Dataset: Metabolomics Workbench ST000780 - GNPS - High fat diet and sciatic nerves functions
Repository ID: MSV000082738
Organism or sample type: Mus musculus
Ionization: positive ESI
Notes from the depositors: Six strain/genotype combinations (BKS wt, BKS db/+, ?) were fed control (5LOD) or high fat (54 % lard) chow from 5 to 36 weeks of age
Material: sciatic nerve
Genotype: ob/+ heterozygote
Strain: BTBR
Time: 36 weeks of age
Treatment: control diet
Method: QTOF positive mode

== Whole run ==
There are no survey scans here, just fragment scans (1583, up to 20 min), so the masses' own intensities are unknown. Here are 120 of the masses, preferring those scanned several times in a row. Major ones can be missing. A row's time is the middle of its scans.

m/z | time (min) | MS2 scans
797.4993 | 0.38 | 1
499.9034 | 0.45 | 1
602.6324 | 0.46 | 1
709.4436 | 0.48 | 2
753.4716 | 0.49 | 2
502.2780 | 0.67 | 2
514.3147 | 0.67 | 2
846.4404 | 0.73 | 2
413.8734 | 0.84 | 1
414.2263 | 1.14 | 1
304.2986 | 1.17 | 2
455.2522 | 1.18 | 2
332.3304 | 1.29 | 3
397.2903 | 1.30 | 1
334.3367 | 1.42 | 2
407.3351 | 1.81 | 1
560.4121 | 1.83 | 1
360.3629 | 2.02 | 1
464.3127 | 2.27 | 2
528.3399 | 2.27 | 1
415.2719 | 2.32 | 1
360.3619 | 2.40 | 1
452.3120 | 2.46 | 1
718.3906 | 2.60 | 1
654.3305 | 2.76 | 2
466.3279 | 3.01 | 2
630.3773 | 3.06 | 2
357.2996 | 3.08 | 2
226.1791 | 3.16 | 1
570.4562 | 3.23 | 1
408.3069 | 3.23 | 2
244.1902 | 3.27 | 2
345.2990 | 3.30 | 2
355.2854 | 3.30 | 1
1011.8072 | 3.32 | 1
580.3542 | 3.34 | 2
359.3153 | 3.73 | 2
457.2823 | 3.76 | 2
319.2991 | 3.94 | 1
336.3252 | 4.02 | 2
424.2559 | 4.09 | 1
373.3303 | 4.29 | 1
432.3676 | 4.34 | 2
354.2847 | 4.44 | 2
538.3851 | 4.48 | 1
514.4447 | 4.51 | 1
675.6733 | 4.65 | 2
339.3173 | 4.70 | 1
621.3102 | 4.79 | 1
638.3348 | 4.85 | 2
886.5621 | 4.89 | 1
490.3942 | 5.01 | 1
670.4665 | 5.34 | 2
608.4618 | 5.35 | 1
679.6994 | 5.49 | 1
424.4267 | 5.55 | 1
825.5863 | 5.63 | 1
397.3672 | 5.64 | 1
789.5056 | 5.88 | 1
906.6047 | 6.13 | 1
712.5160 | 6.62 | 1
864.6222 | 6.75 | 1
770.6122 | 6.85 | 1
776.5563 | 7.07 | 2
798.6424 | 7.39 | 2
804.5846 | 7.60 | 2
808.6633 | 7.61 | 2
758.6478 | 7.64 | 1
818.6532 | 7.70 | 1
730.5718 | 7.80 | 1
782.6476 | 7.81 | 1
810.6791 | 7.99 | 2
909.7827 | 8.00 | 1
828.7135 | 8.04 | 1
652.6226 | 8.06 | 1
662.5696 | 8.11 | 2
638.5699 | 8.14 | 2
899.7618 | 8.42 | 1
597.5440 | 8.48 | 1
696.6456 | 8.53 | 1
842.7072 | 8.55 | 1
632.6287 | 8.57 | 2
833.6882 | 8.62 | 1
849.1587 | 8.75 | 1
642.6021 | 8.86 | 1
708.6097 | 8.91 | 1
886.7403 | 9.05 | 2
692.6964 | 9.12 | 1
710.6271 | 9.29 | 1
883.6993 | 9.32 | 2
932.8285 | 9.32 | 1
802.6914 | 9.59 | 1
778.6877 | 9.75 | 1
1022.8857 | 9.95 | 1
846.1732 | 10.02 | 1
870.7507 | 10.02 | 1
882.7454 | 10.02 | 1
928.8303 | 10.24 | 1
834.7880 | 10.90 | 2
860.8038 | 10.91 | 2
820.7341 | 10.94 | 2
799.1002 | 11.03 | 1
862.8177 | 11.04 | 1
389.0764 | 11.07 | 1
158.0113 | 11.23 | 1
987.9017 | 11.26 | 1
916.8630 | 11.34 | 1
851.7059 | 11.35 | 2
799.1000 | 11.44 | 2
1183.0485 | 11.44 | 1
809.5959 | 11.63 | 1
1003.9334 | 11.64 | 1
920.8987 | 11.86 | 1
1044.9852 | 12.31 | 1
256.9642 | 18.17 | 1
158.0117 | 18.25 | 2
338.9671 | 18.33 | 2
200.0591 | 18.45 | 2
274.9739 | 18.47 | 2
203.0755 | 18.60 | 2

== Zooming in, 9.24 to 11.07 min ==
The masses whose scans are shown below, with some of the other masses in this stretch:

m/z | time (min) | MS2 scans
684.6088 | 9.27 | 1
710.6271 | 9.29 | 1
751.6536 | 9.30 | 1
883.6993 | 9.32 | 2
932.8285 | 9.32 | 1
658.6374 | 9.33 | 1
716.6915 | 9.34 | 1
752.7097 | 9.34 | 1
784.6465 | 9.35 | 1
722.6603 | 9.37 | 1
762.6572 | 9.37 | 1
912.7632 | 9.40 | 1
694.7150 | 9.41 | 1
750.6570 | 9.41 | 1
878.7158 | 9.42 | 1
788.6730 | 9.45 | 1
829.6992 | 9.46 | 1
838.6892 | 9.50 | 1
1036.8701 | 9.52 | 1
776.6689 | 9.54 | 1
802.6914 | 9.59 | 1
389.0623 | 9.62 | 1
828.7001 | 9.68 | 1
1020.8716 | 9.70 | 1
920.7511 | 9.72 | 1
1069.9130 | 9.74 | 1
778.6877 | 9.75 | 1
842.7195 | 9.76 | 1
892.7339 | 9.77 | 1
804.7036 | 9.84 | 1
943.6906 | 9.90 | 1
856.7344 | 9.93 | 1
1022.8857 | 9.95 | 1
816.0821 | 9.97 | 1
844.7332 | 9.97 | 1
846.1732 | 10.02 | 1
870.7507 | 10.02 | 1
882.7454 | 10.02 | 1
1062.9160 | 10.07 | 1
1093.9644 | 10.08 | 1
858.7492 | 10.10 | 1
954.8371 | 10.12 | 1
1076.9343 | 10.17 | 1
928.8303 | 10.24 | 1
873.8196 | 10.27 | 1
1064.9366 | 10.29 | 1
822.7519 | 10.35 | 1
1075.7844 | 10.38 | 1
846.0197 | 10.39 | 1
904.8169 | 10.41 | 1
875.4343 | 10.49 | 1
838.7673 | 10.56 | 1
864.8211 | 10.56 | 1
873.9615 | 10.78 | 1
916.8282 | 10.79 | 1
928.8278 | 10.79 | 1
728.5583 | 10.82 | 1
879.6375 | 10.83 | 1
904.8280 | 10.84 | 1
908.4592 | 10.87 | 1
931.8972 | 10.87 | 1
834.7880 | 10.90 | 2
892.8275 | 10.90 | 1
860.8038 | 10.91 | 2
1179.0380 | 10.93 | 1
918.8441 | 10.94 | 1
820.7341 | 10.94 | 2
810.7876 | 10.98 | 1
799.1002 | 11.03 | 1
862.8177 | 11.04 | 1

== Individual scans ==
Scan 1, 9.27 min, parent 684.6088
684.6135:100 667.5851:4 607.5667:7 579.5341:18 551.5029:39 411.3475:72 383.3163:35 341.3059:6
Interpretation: Level 3: TG 38:0 | C41H78O6 | [M+NH4]+.
Peak formulas, by exact mass:
  684.6135 C41H82NO6+ (precursor)
  667.5851 C41H79O6+ (loss of NH3)
  607.5667 C39H75O4+ (loss of C2H7NO2)
  579.5341 C37H71O4+
  551.5029 C35H67O4+
  411.3475 C25H47O4+
  383.3163 C23H43O4+
  341.3059 C21H41O3+

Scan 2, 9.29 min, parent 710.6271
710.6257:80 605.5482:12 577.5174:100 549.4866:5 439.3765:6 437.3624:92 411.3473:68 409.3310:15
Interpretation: Lipid: TG 40:1 (C43H80O6, [M+NH4]+).
Peak formulas, by exact mass:
  710.6257 C43H84NO6+ (precursor)
  605.5482 C39H73O4+
  577.5174 C37H69O4+
  549.4866 C35H65O4+
  439.3765 C27H51O4+
  437.3624 C27H49O4+
  411.3473 C25H47O4+
  409.3310 C25H45O4+

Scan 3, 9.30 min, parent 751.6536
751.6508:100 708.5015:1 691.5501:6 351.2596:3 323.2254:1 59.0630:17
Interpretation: Composition C45H87N2O6+; not identified further. This ion alone may not settle the call.

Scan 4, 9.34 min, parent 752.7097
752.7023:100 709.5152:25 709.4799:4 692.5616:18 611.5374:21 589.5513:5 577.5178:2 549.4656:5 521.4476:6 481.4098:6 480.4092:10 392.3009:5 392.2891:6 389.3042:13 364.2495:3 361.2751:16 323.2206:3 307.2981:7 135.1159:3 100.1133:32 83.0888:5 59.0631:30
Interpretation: Best ion formula, uncertain: C47H94NO5+. A better scan would help confirm this.

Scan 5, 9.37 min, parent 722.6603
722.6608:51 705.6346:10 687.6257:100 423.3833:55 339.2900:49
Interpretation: Level 3: DG 18:1_24:1 | C45H84O5 | [M+NH4]+.
Peak formulas, by exact mass:
  722.6608 C45H88NO5+ (precursor)
  705.6346 C45H85O5+ (loss of NH3)
  687.6257 C45H83O4+ (loss of H2O + NH3)
  423.3833 C27H51O3+
  339.2900 C21H39O3+

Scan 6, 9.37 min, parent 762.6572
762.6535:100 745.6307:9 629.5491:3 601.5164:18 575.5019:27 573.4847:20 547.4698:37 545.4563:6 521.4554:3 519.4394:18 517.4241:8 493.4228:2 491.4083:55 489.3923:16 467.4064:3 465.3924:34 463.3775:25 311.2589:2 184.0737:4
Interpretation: [M+NH4]+ of TG 44:3, C47H84O6 (rule-based lipid annotation). Sum composition; the individual chains are not resolved.
Peak formulas, by exact mass:
  762.6535 C47H88NO6+ (precursor)
  745.6307 C47H85O6+ (loss of NH3)
  629.5491 C41H73O4+
  601.5164 C39H69O4+
  575.5019 C37H67O4+
  573.4847 C37H65O4+
  547.4698 C35H63O4+
  545.4563 C35H61O4+
  521.4554 C33H61O4+
  519.4394 C33H59O4+
  517.4241 C33H57O4+
  493.4228 C31H57O4+
  491.4083 C31H55O4+
  489.3923 C31H53O4+
  465.3924 C29H53O4+
  463.3775 C29H51O4+
  311.2589 C19H35O3+

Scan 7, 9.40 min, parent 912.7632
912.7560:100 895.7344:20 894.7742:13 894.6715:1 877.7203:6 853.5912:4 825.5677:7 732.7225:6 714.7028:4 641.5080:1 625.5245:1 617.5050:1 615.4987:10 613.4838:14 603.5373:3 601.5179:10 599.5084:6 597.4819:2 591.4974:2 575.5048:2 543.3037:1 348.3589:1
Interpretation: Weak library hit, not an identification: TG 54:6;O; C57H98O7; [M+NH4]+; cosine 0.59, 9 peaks.

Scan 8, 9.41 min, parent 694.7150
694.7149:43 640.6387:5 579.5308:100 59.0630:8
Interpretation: Likely inorganic or metal-containing ion. (p = 0.80)

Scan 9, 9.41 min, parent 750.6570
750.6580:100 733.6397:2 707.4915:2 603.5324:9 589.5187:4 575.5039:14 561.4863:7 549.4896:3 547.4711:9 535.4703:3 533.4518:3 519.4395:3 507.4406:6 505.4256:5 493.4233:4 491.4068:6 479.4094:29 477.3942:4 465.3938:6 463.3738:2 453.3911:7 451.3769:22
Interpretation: Level 3: TG 43:2 | C46H84O6 | [M+NH4]+. Sum composition; the individual chains are not resolved.
Peak formulas, by exact mass:
  750.6580 C46H88NO6+ (precursor)
  733.6397 C46H85O6+ (loss of NH3)
  603.5324 C39H71O4+
  589.5187 C38H69O4+
  575.5039 C37H67O4+
  561.4863 C36H65O4+
  549.4896 C35H65O4+
  547.4711 C35H63O4+
  535.4703 C34H63O4+
  519.4395 C33H59O4+
  507.4406 C32H59O4+
  505.4256 C32H57O4+
  493.4233 C31H57O4+
  491.4068 C31H55O4+
  479.4094 C30H55O4+
  477.3942 C30H53O4+
  465.3938 C29H53O4+
  453.3911 C28H53O4+
  451.3769 C28H51O4+

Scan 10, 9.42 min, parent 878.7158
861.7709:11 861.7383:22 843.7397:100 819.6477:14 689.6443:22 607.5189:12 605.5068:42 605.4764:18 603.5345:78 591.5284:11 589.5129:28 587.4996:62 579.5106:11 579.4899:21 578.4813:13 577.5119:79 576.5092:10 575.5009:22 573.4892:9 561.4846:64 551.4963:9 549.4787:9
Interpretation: Best ion formula, uncertain: C56H96NO6+. (p = 0.54).
Peak formulas, by exact mass:
  819.6477 C53H87O6+ (loss of C3H9N)
  689.6443 C45H85O4+
  607.5189 C37H69NO5+•
  605.4764 C37H65O6+
  603.5345 C39H71O4+
  587.4996 C38H67O4+
  579.5106 C40H67O2+
  579.4899 C35H65NO5+•
  578.4813 C35H64NO5+
  575.5009 C37H67O4+
  573.4892 C37H65O4+
  561.4846 C36H65O4+

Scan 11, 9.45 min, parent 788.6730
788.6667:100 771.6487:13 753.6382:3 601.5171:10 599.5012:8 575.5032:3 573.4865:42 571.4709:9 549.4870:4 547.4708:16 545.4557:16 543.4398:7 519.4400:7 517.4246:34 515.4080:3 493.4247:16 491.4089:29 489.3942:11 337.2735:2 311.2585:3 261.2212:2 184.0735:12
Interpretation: Lipid: TG 46:4 (C49H86O6, [M+NH4]+). Sum composition; the individual chains are not resolved.
Peak formulas, by exact mass:
  771.6487 C49H87O6+ (loss of NH3)
  753.6382 C49H85O5+ (loss of H2O + NH3)
  601.5171 C39H69O4+
  599.5012 C39H67O4+
  575.5032 C37H67O4+
  573.4865 C37H65O4+
  571.4709 C37H63O4+
  549.4870 C35H65O4+
  547.4708 C35H63O4+
  545.4557 C35H61O4+
  543.4398 C35H59O4+
  519.4400 C33H59O4+
  517.4246 C33H57O4+
  515.4080 C33H55O4+
  493.4247 C31H57O4+
  491.4089 C31H55O4+
  489.3942 C31H53O4+
  337.2735 C21H37O3+
  311.2585 C19H35O3+
  261.2212 C18H29O+

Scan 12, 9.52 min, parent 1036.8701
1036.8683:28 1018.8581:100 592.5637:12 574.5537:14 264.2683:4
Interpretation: C62H118NO10+; most likely C62H117NO10 as [M+H]+. No structure assigned. (p = 0.98). Likely class: Sphingolipids.
Peak formulas, by exact mass:
  1036.8683 C62H118NO10+ (precursor)
  1018.8581 C62H116NO9+ (loss of H2O)
  592.5637 C38H74NO3+
  574.5537 C38H72NO2+
  264.2683 C18H34N+

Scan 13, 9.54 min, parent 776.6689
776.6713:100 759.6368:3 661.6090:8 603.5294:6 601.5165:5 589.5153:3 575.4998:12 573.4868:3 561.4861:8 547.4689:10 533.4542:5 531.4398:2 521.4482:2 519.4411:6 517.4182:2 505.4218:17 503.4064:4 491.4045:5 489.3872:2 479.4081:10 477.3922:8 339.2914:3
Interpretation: triacylglycerol; TG 45:3; C48H86O6; [M+NH4]+.
Peak formulas, by exact mass:
  776.6713 C48H90NO6+ (precursor)
  661.6090 C43H81O4+
  601.5165 C39H69O4+
  589.5153 C38H69O4+
  575.4998 C37H67O4+
  573.4868 C37H65O4+
  561.4861 C36H65O4+
  547.4689 C35H63O4+
  533.4542 C34H61O4+
  531.4398 C34H59O4+
  519.4411 C33H59O4+
  503.4064 C32H55O4+
  479.4081 C30H55O4+
  477.3922 C30H53O4+
  339.2914 C21H39O3+

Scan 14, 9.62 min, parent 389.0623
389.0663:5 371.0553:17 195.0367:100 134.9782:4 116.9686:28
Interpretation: The ion at 195.0367 would be the monomer if this is a proton-bound dimer. Precursor loses H2O to 371.0553.

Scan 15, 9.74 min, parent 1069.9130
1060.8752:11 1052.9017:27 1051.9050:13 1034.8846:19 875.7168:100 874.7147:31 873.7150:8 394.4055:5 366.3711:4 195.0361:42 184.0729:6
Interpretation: Precursor loses H2O to 1051.9050, H2O + NH3 to 1034.8846.

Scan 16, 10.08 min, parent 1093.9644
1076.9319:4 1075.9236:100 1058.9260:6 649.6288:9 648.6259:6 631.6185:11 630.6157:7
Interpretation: Best ion formula, uncertain: C66H129N2O9+. This ion alone may not settle the call. Some main peaks are unassigned, so the spectrum may be mixed.

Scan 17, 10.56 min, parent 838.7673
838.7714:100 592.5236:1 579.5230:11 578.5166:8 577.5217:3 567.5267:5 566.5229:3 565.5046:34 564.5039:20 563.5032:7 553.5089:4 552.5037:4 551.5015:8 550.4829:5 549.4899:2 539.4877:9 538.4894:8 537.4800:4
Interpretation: Best ion formula, uncertain: C52H102NO6+. The selected precursor is its M+2 isotope peak. (p = 0.52)

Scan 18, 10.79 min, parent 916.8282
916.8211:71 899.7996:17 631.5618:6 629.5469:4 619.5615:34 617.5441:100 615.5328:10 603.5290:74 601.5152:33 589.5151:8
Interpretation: Level 3: TG 55:3 | C58H106O6 | [M+NH4]+.
Peak formulas, by exact mass:
  629.5469 C41H73O4+
  615.5328 C40H71O4+
  601.5152 C39H69O4+

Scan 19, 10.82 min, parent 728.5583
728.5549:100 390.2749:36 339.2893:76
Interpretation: [M+H]+ of PE O-36:3, C41H78NO7P. (p = 0.94).
Peak formulas, by exact mass:
  728.5549 C41H79NO7P+ (precursor)
  390.2749 C20H41NO4P+
  339.2893 C21H39O3+

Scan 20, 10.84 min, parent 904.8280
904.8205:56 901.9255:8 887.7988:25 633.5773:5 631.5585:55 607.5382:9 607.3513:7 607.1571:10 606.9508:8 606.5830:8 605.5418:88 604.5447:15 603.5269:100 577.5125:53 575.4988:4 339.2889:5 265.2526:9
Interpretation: Level 4: C57H110NO6+.
Peak formulas, by exact mass:
  606.5830 C39H76NO3+
  605.5418 C38H71NO4+•
  604.5447 C39H72O4+•
  339.2889 C21H39O3+
  265.2526 C18H33O+

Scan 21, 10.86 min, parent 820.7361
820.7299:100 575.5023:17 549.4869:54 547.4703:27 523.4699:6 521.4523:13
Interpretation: triacylglycerol; TG 48:2; C51H94O6; [M+NH4]+. Sum composition; the individual chains are not resolved.
Peak formulas, by exact mass:
  820.7299 C51H98NO6+ (precursor)
  575.5023 C37H67O4+
  549.4869 C35H65O4+
  547.4703 C35H63O4+
  523.4699 C33H63O4+

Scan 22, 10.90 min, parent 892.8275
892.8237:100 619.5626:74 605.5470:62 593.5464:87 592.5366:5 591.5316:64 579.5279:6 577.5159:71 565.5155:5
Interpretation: [M+NH4]+ of TG 53:1, C56H106O6 (rule-based lipid annotation). Sum composition; the individual chains are not resolved.
Peak formulas, by exact mass:
  892.8237 C56H110NO6+ (precursor)
  619.5626 C40H75O4+
  605.5470 C39H73O4+
  591.5316 C38H71O4+
  577.5159 C37H69O4+
  565.5155 C36H69O4+

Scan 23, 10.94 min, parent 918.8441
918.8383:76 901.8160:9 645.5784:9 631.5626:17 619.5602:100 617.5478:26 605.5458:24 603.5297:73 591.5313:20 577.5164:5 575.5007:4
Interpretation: [M+NH4]+ of TG 55:2, C58H108O6 (rule-based lipid annotation). Sum composition; the individual chains are not resolved.
Peak formulas, by exact mass:
  918.8383 C58H112NO6+ (precursor)
  645.5784 C42H77O4+
  631.5626 C41H75O4+
  617.5478 C40H73O4+
  591.5313 C38H71O4+
  577.5164 C37H69O4+
  575.5007 C37H67O4+

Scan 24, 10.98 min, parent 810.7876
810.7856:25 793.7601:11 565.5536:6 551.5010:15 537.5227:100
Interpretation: Best ion formula, uncertain: C51H104NO5+.
Peak formulas, by exact mass:
  810.7856 C51H104NO5+ (precursor)
  793.7601 C51H101O5+ (loss of NH3)
  565.5536 C37H73O3+
  537.5227 C35H69O3+

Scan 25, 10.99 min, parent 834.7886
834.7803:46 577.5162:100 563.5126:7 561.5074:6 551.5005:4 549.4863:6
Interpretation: Best ion formula, uncertain: C53H104NO5+.
Peak formulas, by exact mass:
  577.5162 C37H69O4+
  551.5005 C35H67O4+
  549.4863 C35H65O4+

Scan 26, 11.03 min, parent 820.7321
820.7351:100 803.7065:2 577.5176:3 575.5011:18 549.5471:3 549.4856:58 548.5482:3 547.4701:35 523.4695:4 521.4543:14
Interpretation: triacylglycerol; TG 48:2; C51H94O6; [M+NH4]+.
Peak formulas, by exact mass:
  820.7351 C51H98NO6+ (precursor)
  577.5176 C37H69O4+
  575.5011 C37H67O4+
  549.4856 C35H65O4+
  547.4701 C35H63O4+
  523.4695 C33H63O4+
  521.4543 C33H61O4+

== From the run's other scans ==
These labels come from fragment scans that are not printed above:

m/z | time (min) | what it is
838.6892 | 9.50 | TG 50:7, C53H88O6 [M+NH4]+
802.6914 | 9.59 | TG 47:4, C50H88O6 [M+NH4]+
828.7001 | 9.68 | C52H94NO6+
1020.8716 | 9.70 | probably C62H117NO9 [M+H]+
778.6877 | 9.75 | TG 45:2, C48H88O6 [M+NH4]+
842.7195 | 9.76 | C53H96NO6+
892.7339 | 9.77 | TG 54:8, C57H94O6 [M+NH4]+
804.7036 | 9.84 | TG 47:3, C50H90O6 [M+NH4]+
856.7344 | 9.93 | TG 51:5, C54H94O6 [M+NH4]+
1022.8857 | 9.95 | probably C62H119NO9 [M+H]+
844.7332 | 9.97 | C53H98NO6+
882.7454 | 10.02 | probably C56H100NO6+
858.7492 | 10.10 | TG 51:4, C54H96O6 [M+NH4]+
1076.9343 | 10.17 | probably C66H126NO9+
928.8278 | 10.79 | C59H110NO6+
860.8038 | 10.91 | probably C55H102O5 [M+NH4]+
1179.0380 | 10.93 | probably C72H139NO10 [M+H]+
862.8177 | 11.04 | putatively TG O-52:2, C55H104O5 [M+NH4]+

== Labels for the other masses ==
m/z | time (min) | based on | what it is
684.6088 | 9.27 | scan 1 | TG 38:0, C41H78O6 [M+NH4]+
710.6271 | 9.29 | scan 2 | TG 40:1, C43H80O6 [M+NH4]+
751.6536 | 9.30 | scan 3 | probably C45H87N2O6+
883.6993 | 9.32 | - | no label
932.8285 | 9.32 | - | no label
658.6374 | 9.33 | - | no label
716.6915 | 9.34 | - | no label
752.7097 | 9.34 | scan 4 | tentatively C47H94NO5+
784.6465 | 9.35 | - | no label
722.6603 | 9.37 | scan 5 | DG 18:1_24:1, C45H84O5 [M+NH4]+
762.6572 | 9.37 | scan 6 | TG 44:3, C47H84O6 [M+NH4]+
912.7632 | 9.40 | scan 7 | no label
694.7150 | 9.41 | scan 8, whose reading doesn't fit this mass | no label
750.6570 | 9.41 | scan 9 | TG 43:2, C46H84O6 [M+NH4]+
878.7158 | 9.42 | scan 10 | tentatively C56H96NO6+
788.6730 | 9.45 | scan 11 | TG 46:4, C49H86O6 [M+NH4]+
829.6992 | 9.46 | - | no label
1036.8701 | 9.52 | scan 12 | probably C62H117NO10 [M+H]+
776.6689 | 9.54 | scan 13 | TG 45:3, C48H86O6 [M+NH4]+
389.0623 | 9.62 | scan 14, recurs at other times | no label (perhaps background, or a peak's tail)
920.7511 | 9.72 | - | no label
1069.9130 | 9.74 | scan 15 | no label
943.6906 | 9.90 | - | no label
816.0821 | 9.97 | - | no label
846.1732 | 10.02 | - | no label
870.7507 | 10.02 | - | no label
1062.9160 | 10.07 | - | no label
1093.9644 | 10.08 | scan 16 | tentatively C66H129N2O9+ (the spectrum may be mixed)
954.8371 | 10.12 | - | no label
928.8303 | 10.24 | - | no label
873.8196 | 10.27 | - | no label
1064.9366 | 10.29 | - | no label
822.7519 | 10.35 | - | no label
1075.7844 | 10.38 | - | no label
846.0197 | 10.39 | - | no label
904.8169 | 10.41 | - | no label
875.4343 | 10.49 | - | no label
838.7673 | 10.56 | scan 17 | perhaps an isotope peak of C52H102NO6+
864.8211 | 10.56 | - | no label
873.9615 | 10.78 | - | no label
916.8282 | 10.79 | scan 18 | TG 55:3, C58H106O6 [M+NH4]+
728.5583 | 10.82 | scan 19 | PE O-36:3, C41H78NO7P [M+H]+
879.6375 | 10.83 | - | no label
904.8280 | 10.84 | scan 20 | C57H110NO6+
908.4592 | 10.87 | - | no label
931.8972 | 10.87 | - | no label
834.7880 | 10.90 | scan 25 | tentatively C53H104NO5+
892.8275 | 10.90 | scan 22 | TG 53:1, C56H106O6 [M+NH4]+
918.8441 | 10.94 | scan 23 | TG 55:2, C58H108O6 [M+NH4]+
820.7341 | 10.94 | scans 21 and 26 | TG 48:2, C51H94O6 [M+NH4]+
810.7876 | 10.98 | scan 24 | tentatively C51H104NO5+
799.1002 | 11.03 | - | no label